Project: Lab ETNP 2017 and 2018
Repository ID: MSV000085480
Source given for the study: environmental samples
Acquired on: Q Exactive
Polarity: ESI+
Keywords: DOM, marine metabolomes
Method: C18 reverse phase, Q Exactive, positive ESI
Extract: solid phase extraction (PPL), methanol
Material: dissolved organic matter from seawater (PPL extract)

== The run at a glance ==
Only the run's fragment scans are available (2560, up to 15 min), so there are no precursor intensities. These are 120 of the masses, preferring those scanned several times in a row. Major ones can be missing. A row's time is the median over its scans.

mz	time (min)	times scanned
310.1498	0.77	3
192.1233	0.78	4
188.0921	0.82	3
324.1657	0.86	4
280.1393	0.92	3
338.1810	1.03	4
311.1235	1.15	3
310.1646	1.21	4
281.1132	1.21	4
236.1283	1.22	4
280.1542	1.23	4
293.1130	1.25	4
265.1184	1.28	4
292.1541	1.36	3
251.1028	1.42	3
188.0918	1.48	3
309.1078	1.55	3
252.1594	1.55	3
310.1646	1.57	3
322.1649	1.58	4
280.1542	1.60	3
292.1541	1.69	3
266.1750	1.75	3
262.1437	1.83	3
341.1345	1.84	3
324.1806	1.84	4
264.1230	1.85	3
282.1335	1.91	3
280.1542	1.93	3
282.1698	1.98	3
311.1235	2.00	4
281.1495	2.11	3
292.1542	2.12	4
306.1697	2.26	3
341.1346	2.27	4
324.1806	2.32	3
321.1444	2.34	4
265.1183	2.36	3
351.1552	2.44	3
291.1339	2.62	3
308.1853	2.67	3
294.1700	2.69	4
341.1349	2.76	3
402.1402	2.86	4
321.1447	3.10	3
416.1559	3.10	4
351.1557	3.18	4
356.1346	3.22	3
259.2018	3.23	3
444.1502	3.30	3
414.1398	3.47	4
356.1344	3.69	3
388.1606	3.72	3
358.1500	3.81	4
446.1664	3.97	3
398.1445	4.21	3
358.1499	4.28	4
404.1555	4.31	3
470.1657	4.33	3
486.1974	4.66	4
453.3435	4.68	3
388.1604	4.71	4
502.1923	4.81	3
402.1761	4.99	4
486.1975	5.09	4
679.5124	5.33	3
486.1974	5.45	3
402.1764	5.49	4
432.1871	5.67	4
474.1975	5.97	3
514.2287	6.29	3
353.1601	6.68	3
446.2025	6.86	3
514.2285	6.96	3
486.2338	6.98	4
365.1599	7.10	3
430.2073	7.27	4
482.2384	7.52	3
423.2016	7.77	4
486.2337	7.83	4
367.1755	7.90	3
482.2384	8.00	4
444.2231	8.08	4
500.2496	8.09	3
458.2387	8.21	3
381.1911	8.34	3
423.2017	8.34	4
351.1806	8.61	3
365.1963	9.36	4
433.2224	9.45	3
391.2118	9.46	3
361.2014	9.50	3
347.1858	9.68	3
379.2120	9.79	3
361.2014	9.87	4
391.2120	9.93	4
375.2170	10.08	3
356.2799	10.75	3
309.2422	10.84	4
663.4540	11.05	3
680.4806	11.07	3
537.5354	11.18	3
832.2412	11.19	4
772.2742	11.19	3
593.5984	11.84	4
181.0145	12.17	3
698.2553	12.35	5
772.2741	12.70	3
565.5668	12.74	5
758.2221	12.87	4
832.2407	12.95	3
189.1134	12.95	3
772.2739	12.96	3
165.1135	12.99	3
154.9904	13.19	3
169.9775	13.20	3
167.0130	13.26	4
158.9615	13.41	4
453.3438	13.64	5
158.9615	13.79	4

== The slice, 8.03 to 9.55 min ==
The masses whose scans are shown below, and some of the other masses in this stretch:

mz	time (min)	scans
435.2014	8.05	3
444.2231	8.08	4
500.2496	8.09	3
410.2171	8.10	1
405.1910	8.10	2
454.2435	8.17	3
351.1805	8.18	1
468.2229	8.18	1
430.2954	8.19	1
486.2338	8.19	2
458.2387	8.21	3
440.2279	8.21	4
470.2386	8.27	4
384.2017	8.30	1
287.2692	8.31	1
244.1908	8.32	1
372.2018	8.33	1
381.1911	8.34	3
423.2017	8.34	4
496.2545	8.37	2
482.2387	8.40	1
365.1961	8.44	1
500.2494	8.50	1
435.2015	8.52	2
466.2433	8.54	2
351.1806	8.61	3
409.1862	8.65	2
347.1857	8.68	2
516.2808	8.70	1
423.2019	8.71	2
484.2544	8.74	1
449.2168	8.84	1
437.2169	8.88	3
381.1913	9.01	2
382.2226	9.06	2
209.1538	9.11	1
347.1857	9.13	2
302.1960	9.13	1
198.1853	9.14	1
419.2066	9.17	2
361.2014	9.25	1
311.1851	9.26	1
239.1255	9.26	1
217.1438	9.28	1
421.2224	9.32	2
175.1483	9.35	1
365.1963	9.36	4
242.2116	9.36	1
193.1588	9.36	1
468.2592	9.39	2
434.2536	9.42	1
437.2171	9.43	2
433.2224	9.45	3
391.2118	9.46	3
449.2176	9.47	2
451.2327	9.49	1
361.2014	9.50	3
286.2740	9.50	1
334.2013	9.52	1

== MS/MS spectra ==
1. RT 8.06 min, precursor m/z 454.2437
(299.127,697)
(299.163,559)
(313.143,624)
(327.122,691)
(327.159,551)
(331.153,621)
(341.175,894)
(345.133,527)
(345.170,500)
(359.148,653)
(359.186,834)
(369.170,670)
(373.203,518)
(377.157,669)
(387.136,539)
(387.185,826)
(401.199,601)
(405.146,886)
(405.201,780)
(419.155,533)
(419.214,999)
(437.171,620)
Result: The ion is C23H36NO8+. A better scan would help confirm this. Much of the strong signal is not assigned to this ion.

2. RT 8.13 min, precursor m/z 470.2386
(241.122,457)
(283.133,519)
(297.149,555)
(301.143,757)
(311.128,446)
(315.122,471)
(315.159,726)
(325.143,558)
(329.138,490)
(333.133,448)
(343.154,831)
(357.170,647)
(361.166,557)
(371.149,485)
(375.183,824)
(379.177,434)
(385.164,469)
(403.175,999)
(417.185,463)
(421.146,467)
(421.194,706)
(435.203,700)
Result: The ion is C23H36NO9+.

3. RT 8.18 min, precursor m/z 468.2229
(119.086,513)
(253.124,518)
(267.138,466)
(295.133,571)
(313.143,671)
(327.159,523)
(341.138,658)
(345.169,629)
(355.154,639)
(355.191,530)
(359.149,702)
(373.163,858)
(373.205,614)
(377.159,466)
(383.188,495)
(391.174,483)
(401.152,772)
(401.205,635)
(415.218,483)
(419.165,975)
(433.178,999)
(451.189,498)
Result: The ion is C23H34NO9+. A better scan would help confirm this. (p = 0.98).
Annotated peaks:
  401.205 C19H31NO8+•
  391.174 C21H27O7+ (loss of C2H7NO2)
  377.159 C20H25O7+ (loss of C3H9NO2)
  373.163 C21H25O6+
  359.149 C20H23O6+
  355.191 C22H27O4+
  355.154 C21H23O5+
  345.169 C20H25O5+
  341.138 C20H21O5+
  327.159 C20H23O4+
  119.086 C9H11+

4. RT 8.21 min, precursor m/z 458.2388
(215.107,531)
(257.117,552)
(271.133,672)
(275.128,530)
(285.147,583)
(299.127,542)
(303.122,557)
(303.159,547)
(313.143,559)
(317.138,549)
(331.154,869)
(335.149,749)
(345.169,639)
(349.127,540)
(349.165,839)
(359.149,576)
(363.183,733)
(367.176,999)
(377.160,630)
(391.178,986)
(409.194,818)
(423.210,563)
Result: Likely formula C22H32O9 ([M+NH4]+, ion C22H36NO9+).

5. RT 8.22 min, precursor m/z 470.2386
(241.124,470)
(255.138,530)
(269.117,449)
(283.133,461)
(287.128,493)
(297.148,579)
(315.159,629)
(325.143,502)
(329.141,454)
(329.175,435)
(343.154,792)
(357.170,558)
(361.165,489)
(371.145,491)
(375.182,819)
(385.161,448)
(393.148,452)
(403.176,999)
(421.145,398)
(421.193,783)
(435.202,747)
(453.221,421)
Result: The ion is C23H36NO9+.

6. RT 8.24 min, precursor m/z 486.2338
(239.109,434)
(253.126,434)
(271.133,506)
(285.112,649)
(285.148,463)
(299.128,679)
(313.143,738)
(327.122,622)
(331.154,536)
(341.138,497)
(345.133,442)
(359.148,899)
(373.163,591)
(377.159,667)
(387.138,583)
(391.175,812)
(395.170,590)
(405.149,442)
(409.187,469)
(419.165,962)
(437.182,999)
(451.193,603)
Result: The ion is C23H36NO10+.

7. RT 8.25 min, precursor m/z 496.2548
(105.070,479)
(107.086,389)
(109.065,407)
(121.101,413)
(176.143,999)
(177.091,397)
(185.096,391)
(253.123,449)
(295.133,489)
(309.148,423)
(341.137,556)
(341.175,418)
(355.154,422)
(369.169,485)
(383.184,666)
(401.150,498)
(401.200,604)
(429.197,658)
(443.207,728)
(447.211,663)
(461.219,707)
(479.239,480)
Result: Best ion formula, uncertain: C25H38NO9+. (p = 0.81).
Annotated peaks:
  443.207 C25H31O7+ (loss of 2 H2O + NH3)
  383.184 C23H27O5+
  369.169 C22H25O5+
  253.123 C17H17O2+
  185.096 C13H13O+
  177.091 C11H13O2+
  176.143 C12H18N+
  121.101 C9H13+
  109.065 C7H9O+
  107.086 C8H11+
  105.070 C8H9+

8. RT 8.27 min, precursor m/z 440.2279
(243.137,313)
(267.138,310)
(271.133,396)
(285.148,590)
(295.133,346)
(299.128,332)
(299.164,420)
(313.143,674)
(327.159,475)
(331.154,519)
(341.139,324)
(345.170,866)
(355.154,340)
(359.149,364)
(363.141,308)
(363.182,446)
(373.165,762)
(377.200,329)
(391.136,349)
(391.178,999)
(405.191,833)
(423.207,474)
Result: Likely formula C22H30O8 ([M+NH4]+, ion C22H34NO8+). (p = 0.97).
Annotated peaks:
  405.191 C22H29O7+ (loss of H2O + NH3)
  373.165 C21H25O6+
  359.149 C20H23O6+
  355.154 C21H23O5+
  345.170 C20H25O5+
  341.139 C20H21O5+
  331.154 C19H23O5+
  327.159 C20H23O4+
  313.143 C19H21O4+
  299.164 C19H23O3+
  295.133 C19H19O3+
  243.137 C16H19O2+

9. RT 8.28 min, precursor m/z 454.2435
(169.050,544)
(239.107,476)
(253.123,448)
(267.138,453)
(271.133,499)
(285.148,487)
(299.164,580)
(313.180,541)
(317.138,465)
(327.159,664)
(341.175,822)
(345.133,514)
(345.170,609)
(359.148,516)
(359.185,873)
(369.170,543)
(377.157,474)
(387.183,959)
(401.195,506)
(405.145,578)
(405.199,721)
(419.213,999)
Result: Likely formula C23H32O8 ([M+NH4]+, ion C23H36NO8+).

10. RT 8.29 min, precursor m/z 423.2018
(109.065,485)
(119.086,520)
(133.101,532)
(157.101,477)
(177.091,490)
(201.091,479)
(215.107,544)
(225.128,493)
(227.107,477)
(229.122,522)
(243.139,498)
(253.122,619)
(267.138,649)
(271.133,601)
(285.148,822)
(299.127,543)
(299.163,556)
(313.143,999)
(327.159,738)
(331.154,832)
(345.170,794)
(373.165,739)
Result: Likely formula C22H30O8 ([M+H]+, ion C22H31O8+). (p = 0.89).
Annotated peaks:
  373.165 C21H25O6+
  345.170 C20H25O5+ (loss of C2H6O3)
  331.154 C19H23O5+ (loss of C3H8O3)
  327.159 C20H23O4+
  313.143 C19H21O4+
  299.163 C19H23O3+
  285.148 C18H21O3+
  271.133 C17H19O3+
  243.139 C16H19O2+
  229.122 C15H17O2+
  227.107 C15H15O2+
  225.128 C16H17O+
  215.107 C14H15O2+
  201.091 C13H13O2+
  177.091 C11H13O2+
  157.101 C12H13+
  133.101 C10H13+
  119.086 C9H11+
  109.065 C7H9O+

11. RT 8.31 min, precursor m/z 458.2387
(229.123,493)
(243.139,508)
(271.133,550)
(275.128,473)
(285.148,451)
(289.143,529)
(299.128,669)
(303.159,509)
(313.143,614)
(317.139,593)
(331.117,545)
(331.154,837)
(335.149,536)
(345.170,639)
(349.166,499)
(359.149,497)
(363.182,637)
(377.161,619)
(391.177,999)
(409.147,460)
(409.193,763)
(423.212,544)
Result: Likely formula C22H32O9 ([M+NH4]+, ion C22H36NO9+).

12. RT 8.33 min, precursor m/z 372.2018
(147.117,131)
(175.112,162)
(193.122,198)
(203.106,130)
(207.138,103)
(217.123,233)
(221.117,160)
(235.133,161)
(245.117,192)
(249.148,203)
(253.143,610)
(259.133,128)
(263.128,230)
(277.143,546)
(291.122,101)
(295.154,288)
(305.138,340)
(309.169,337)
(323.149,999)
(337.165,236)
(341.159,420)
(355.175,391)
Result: Likely formula C18H26O7 ([M+NH4]+, ion C18H30NO7+). (p = 1.00).
Annotated peaks:
  355.175 C18H27O7+ (loss of NH3)
  341.159 C17H25O7+ (loss of CH5N)
  337.165 C18H25O6+ (loss of H2O + NH3)
  323.149 C17H23O6+
  309.169 C17H25O5+ (loss of CH5NO2)
  305.138 C17H21O5+
  295.154 C16H23O5+ (loss of C2H7NO2)
  291.122 C16H19O5+
  277.143 C16H21O4+
  263.128 C15H19O4+
  259.133 C16H19O3+
  253.143 C14H21O4+
  249.148 C15H21O3+
  245.117 C15H17O3+
  235.133 C14H19O3+
  221.117 C13H17O3+
  207.138 C13H19O2+
  203.106 C13H15O2+
  193.122 C12H17O2+
  175.112 C12H15O+
  147.117 C11H15+

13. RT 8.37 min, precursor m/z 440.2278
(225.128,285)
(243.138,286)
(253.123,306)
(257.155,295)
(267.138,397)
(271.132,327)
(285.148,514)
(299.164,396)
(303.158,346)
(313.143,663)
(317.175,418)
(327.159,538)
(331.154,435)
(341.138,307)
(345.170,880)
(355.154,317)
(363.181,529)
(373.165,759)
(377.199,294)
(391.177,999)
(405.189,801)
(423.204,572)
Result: Likely formula C22H30O8 ([M+NH4]+, ion C22H34NO8+). (p = 0.96).
Annotated peaks:
  373.165 C21H25O6+
  363.181 C20H27O6+ (loss of C2H7NO2)
  355.154 C21H23O5+
  345.170 C20H25O5+
  341.138 C20H21O5+
  331.154 C19H23O5+
  327.159 C20H23O4+
  317.175 C19H25O4+
  313.143 C19H21O4+
  303.158 C18H23O4+
  299.164 C19H23O3+
  257.155 C17H21O2+
  243.138 C16H19O2+
  225.128 C16H17O+

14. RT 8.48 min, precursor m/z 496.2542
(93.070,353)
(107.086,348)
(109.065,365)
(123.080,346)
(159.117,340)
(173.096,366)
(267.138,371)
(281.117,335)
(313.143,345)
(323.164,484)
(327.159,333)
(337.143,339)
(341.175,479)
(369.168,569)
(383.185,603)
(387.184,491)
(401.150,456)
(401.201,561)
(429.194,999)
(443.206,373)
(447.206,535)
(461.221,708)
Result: Best ion formula, uncertain: C25H38NO9+. (p = 0.81).
Annotated peaks:
  443.206 C25H31O7+ (loss of 2 H2O + NH3)
  383.185 C23H27O5+
  369.168 C22H25O5+
  267.138 C18H19O2+
  173.096 C12H13O+
  159.117 C12H15+
  123.080 C8H11O+
  109.065 C7H9O+
  107.086 C8H11+
  93.070 C7H9+

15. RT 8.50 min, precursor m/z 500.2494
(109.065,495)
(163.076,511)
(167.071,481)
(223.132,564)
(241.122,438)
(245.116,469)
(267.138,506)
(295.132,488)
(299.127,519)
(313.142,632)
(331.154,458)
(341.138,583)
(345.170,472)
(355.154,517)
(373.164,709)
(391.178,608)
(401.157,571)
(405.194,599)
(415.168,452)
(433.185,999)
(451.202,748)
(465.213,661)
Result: Likely formula C24H34O10 ([M+NH4]+, ion C24H38NO10+). (p = 0.94).
Annotated peaks:
  465.213 C24H33O9+ (loss of H2O + NH3)
  433.185 C23H29O8+
  373.164 C21H25O6+
  355.154 C21H23O5+
  267.138 C18H19O2+
  245.116 C15H17O3+
  241.122 C16H17O2+
  167.071 C9H11O3+
  163.076 C10H11O2+
  109.065 C7H9O+

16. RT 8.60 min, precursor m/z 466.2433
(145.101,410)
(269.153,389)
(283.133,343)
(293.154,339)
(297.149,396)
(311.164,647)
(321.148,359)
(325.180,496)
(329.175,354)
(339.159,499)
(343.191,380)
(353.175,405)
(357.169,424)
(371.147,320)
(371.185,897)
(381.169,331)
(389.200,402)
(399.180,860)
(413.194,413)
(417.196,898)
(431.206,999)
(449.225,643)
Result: Likely formula C24H32O8 ([M+NH4]+, ion C24H36NO8+). (p = 0.92).
Annotated peaks:
  431.206 C24H31O7+ (loss of H2O + NH3)
  399.180 C23H27O6+
  381.169 C23H25O5+
  371.185 C22H27O5+
  357.169 C21H25O5+
  353.175 C22H25O4+
  343.191 C21H27O4+
  339.159 C21H23O4+
  329.175 C20H25O4+
  325.180 C21H25O3+
  321.148 C21H21O3+
  269.153 C18H21O2+
  145.101 C11H13+

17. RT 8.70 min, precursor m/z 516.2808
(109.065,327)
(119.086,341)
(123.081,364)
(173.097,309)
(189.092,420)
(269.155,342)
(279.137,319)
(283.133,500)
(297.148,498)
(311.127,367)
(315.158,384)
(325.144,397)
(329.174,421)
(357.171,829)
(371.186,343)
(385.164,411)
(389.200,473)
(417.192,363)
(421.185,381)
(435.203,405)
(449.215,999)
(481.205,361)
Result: By mass alone: 123.081 C8H11O+, 119.086 C9H11+, 109.065 C7H9O+. No formula scored well. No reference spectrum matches.

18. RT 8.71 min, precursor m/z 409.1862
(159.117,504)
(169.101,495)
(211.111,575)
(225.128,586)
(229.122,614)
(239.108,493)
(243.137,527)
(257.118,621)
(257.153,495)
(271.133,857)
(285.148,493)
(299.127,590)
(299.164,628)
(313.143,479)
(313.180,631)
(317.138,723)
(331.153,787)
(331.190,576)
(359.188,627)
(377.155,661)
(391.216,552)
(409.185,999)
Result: Best ion formula, uncertain: C21H29O8+. (p = 0.56).
Annotated peaks:
  409.185 C21H29O8+ precursor
  331.190 C20H27O4+ (loss of CH2O4)
  331.153 C19H23O5+ (loss of C2H6O3)
  317.138 C18H21O5+ (loss of C3H8O3)
  313.180 C20H25O3+ (loss of CH4O5)
  313.143 C19H21O4+
  299.164 C19H23O3+
  299.127 C18H19O4+
  285.148 C18H21O3+
  271.133 C17H19O3+
  257.153 C17H21O2+
  257.118 C16H17O3+
  243.137 C16H19O2+
  229.122 C15H17O2+
  225.128 C16H17O+
  211.111 C15H15O+
  169.101 C13H13+
  159.117 C12H15+

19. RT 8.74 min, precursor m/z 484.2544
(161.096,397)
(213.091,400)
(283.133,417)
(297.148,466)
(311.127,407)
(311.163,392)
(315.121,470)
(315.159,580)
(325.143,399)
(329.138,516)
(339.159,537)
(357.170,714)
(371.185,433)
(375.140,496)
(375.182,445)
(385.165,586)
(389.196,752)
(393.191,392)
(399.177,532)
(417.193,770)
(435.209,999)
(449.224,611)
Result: Likely formula C24H34O9 ([M+NH4]+, ion C24H38NO9+).

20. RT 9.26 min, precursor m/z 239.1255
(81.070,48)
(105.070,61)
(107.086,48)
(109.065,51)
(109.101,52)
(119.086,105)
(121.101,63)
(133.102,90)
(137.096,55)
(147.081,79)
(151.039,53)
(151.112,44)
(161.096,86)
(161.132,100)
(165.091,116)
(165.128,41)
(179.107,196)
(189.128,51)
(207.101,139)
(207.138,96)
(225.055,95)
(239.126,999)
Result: Likely formula C11H20O4 ([M+Na]+, ion C11H20NaO4+). (p = 0.93).
Annotated peaks:
  239.126 C11H20NaO4+ precursor
  179.107 C11H15O2+
  165.128 C11H17O+
  165.091 C10H13O2+
  161.096 C11H13O+
  151.112 C10H15O+
  147.081 C10H11O+
  137.096 C9H13O+
  133.102 C10H13+
  121.101 C9H13+
  119.086 C9H11+
  109.101 C8H13+
  109.065 C7H9O+
  107.086 C8H11+
  105.070 C8H9+
  81.070 C6H9+

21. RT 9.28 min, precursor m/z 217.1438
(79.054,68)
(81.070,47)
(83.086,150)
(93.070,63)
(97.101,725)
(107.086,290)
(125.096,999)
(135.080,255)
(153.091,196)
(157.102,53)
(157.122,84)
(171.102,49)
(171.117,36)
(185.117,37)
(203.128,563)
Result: Appears at about the same time as scan 20, and together they fit one molecule, C11H20O4, as [M+Na]+ there and [M+H]+ here. Likely Dimethyl azelate, COC(=O)CCCCCCCC(=O)OC (C11H20O4, [M+H]+). (p = 0.71). Class: Fatty Acyls.
Possible structures for C11H20O4 [M+H]+ (probability):
  Dimethyl azelate, COC(=O)CCCCCCCC(=O)OC (0.71)
  10-Methoxy-10-oxodecanoic acid, COC(=O)CCCCCCCCC(=O)O (0.04)
  something else (0.25)
Annotated peaks:
  203.128 C10H19O4+ (loss of CH2)
  171.102 C9H15O3+ (loss of C2H6O)
  157.122 C9H17O2+ (*CCCCCCCC(=O)OC)
  153.091 C9H13O2+
  135.080 C9H11O+
  125.096 C8H13O+ (loss of C3H8O3)
  107.086 C8H11+
  97.101 C7H13+
  93.070 C7H9+
  83.086 C6H11+
  81.070 C6H9+
  79.054 C6H7+

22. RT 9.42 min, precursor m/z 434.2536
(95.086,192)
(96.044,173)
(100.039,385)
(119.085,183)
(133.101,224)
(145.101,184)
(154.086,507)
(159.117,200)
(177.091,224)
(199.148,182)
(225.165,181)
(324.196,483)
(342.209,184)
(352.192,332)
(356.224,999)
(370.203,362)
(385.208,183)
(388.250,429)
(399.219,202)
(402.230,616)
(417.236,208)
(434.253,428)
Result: The ion is C24H36NO6+. (p = 1.00).
Annotated peaks:
  434.253 C24H36NO6+ precursor
  324.196 C21H26NO2+
  225.165 C17H21+
  199.148 C15H19+
  177.091 C11H13O2+
  159.117 C12H15+
  154.086 C8H12NO2+
  145.101 C11H13+
  133.101 C10H13+
  119.085 C9H11+
  100.039 C4H6NO2+
  96.044 C5H6NO+
  95.086 C7H11+

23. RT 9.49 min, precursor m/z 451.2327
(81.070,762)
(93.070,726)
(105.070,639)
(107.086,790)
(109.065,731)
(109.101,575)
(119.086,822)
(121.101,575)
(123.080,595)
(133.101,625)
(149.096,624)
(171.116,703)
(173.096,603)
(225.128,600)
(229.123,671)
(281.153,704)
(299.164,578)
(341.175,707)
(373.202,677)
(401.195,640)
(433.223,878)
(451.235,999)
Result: Likely formula C24H34O8 ([M+H]+, ion C24H35O8+). (p = 0.83). Class: Prenol lipids.
Possible structures for C24H34O8 [M+H]+ (probability):
  COC1=CC(C)C2CC3OC(=O)CC4(O)C(C)C(OC)C(OC(C)=O)C(C2(C)C1=O)C34C (in silico) (0.12)
  Nigakilactone E, COC1=CC(C)C2CC3OC(=O)CC4C(C)(O)C(OC)C(OC(C)=O)C(C2(C)C1=O)C34C (0.05)
  something else (0.83)
Annotated peaks:
  451.235 C24H35O8+ precursor
  433.223 C24H33O7+ (loss of H2O)
  401.195 C23H29O6+
  373.202 C22H29O5+ (loss of C2H6O3)
  341.175 C21H25O4+
  299.164 C19H23O3+
  229.123 C15H17O2+
  225.128 C16H17O+
  173.096 C12H13O+
  171.116 C13H15+
  149.096 C10H13O+
  133.101 C10H13+
  123.080 C8H11O+
  121.101 C9H13+
  119.086 C9H11+
  109.101 C8H13+
  109.065 C7H9O+
  107.086 C8H11+
  105.070 C8H9+
  93.070 C7H9+
  81.070 C6H9+

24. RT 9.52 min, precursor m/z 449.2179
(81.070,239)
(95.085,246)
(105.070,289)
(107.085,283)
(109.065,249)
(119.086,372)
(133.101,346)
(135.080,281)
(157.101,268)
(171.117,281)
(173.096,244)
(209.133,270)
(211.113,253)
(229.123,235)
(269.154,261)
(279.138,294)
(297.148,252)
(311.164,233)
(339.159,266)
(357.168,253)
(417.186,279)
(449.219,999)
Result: Likely formula C24H32O8 ([M+H]+, ion C24H33O8+). (p = 0.81).
Annotated peaks:
  449.219 C24H33O8+ precursor
  339.159 C21H23O4+
  311.164 C20H23O3+
  297.148 C19H21O3+
  269.154 C18H21O2+
  229.123 C15H17O2+
  209.133 C16H17+
  173.096 C12H13O+
  171.117 C13H15+
  157.101 C12H13+
  135.080 C9H11O+
  133.101 C10H13+
  119.086 C9H11+
  109.065 C7H9O+
  107.085 C8H11+
  105.070 C8H9+
  95.085 C7H11+
  81.070 C6H9+

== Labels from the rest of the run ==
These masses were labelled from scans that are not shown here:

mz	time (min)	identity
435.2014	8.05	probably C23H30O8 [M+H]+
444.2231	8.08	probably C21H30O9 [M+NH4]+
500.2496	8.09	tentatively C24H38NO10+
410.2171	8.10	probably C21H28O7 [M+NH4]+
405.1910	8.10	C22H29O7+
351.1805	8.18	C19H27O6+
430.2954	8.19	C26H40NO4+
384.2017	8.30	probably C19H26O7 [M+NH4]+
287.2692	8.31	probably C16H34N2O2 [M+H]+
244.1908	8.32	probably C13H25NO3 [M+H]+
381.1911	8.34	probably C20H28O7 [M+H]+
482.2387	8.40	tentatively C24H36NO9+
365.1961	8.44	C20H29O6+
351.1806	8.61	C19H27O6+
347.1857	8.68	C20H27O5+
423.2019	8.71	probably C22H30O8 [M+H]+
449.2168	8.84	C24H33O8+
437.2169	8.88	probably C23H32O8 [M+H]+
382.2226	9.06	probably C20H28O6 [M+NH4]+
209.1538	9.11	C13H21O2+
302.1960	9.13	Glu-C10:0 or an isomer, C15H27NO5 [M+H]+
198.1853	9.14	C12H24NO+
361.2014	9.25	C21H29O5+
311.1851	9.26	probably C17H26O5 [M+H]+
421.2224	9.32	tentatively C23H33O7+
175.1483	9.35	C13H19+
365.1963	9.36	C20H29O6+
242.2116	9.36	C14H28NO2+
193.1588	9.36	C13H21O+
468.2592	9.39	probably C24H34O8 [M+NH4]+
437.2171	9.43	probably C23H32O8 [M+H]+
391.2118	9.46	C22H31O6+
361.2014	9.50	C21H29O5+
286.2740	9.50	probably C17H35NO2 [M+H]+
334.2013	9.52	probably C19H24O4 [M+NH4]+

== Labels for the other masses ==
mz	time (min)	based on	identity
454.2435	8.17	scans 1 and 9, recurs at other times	probably C23H32O8 [M+NH4]+ (perhaps background, or a peak's tail)
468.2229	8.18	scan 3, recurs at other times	probably C23H34NO9+ (perhaps background, or a peak's tail)
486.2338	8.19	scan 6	probably C23H36NO10+
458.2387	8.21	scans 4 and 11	probably C22H32O9 [M+NH4]+
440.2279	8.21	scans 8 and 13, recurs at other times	probably C22H30O8 [M+NH4]+ (perhaps background, or a peak's tail)
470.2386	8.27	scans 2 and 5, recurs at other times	probably C23H36NO9+ (perhaps background, or a peak's tail)
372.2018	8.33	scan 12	probably C18H26O7 [M+NH4]+
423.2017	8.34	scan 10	probably C22H30O8 [M+H]+
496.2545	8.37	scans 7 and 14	tentatively C25H38NO9+
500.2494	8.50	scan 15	probably C24H34O10 [M+NH4]+
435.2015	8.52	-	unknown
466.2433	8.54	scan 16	probably C24H32O8 [M+NH4]+
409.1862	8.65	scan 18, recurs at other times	tentatively C21H29O8+ (perhaps background, or a peak's tail)
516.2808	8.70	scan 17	unknown
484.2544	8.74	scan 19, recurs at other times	probably C24H34O9 [M+NH4]+ (perhaps background, or a peak's tail)
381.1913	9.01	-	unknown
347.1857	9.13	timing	probably [M+H-H2O]+ of the molecule that gives 382.2226 (C20H28O6)
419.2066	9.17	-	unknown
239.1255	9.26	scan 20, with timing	probably [M+Na]+ of the molecule that gives 217.1438 (likely Dimethyl azelate)
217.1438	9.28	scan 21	likely Dimethyl azelate, C11H20O4 [M+H]+
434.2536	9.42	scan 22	C24H36NO6+
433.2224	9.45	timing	probably [M+H-H2O]+ of the molecule that gives 451.2327 (C24H34O8)
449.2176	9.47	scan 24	probably C24H32O8 [M+H]+
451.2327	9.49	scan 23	probably C24H34O8 [M+H]+

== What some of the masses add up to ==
- At 9.06 min, 2 masses probably come from one molecule, C20H28O6: 382.2226 [M+NH4]+ and 347.1857 [M+H-H2O]+.
- At 9.28 min, 2 masses probably come from one molecule, likely Dimethyl azelate (C11H20O4): 217.1438 [M+H]+ and 239.1255 [M+Na]+.
- At 9.49 min, 2 masses probably come from one molecule, C24H34O8: 451.2327 [M+H]+ and 433.2224 [M+H-H2O]+.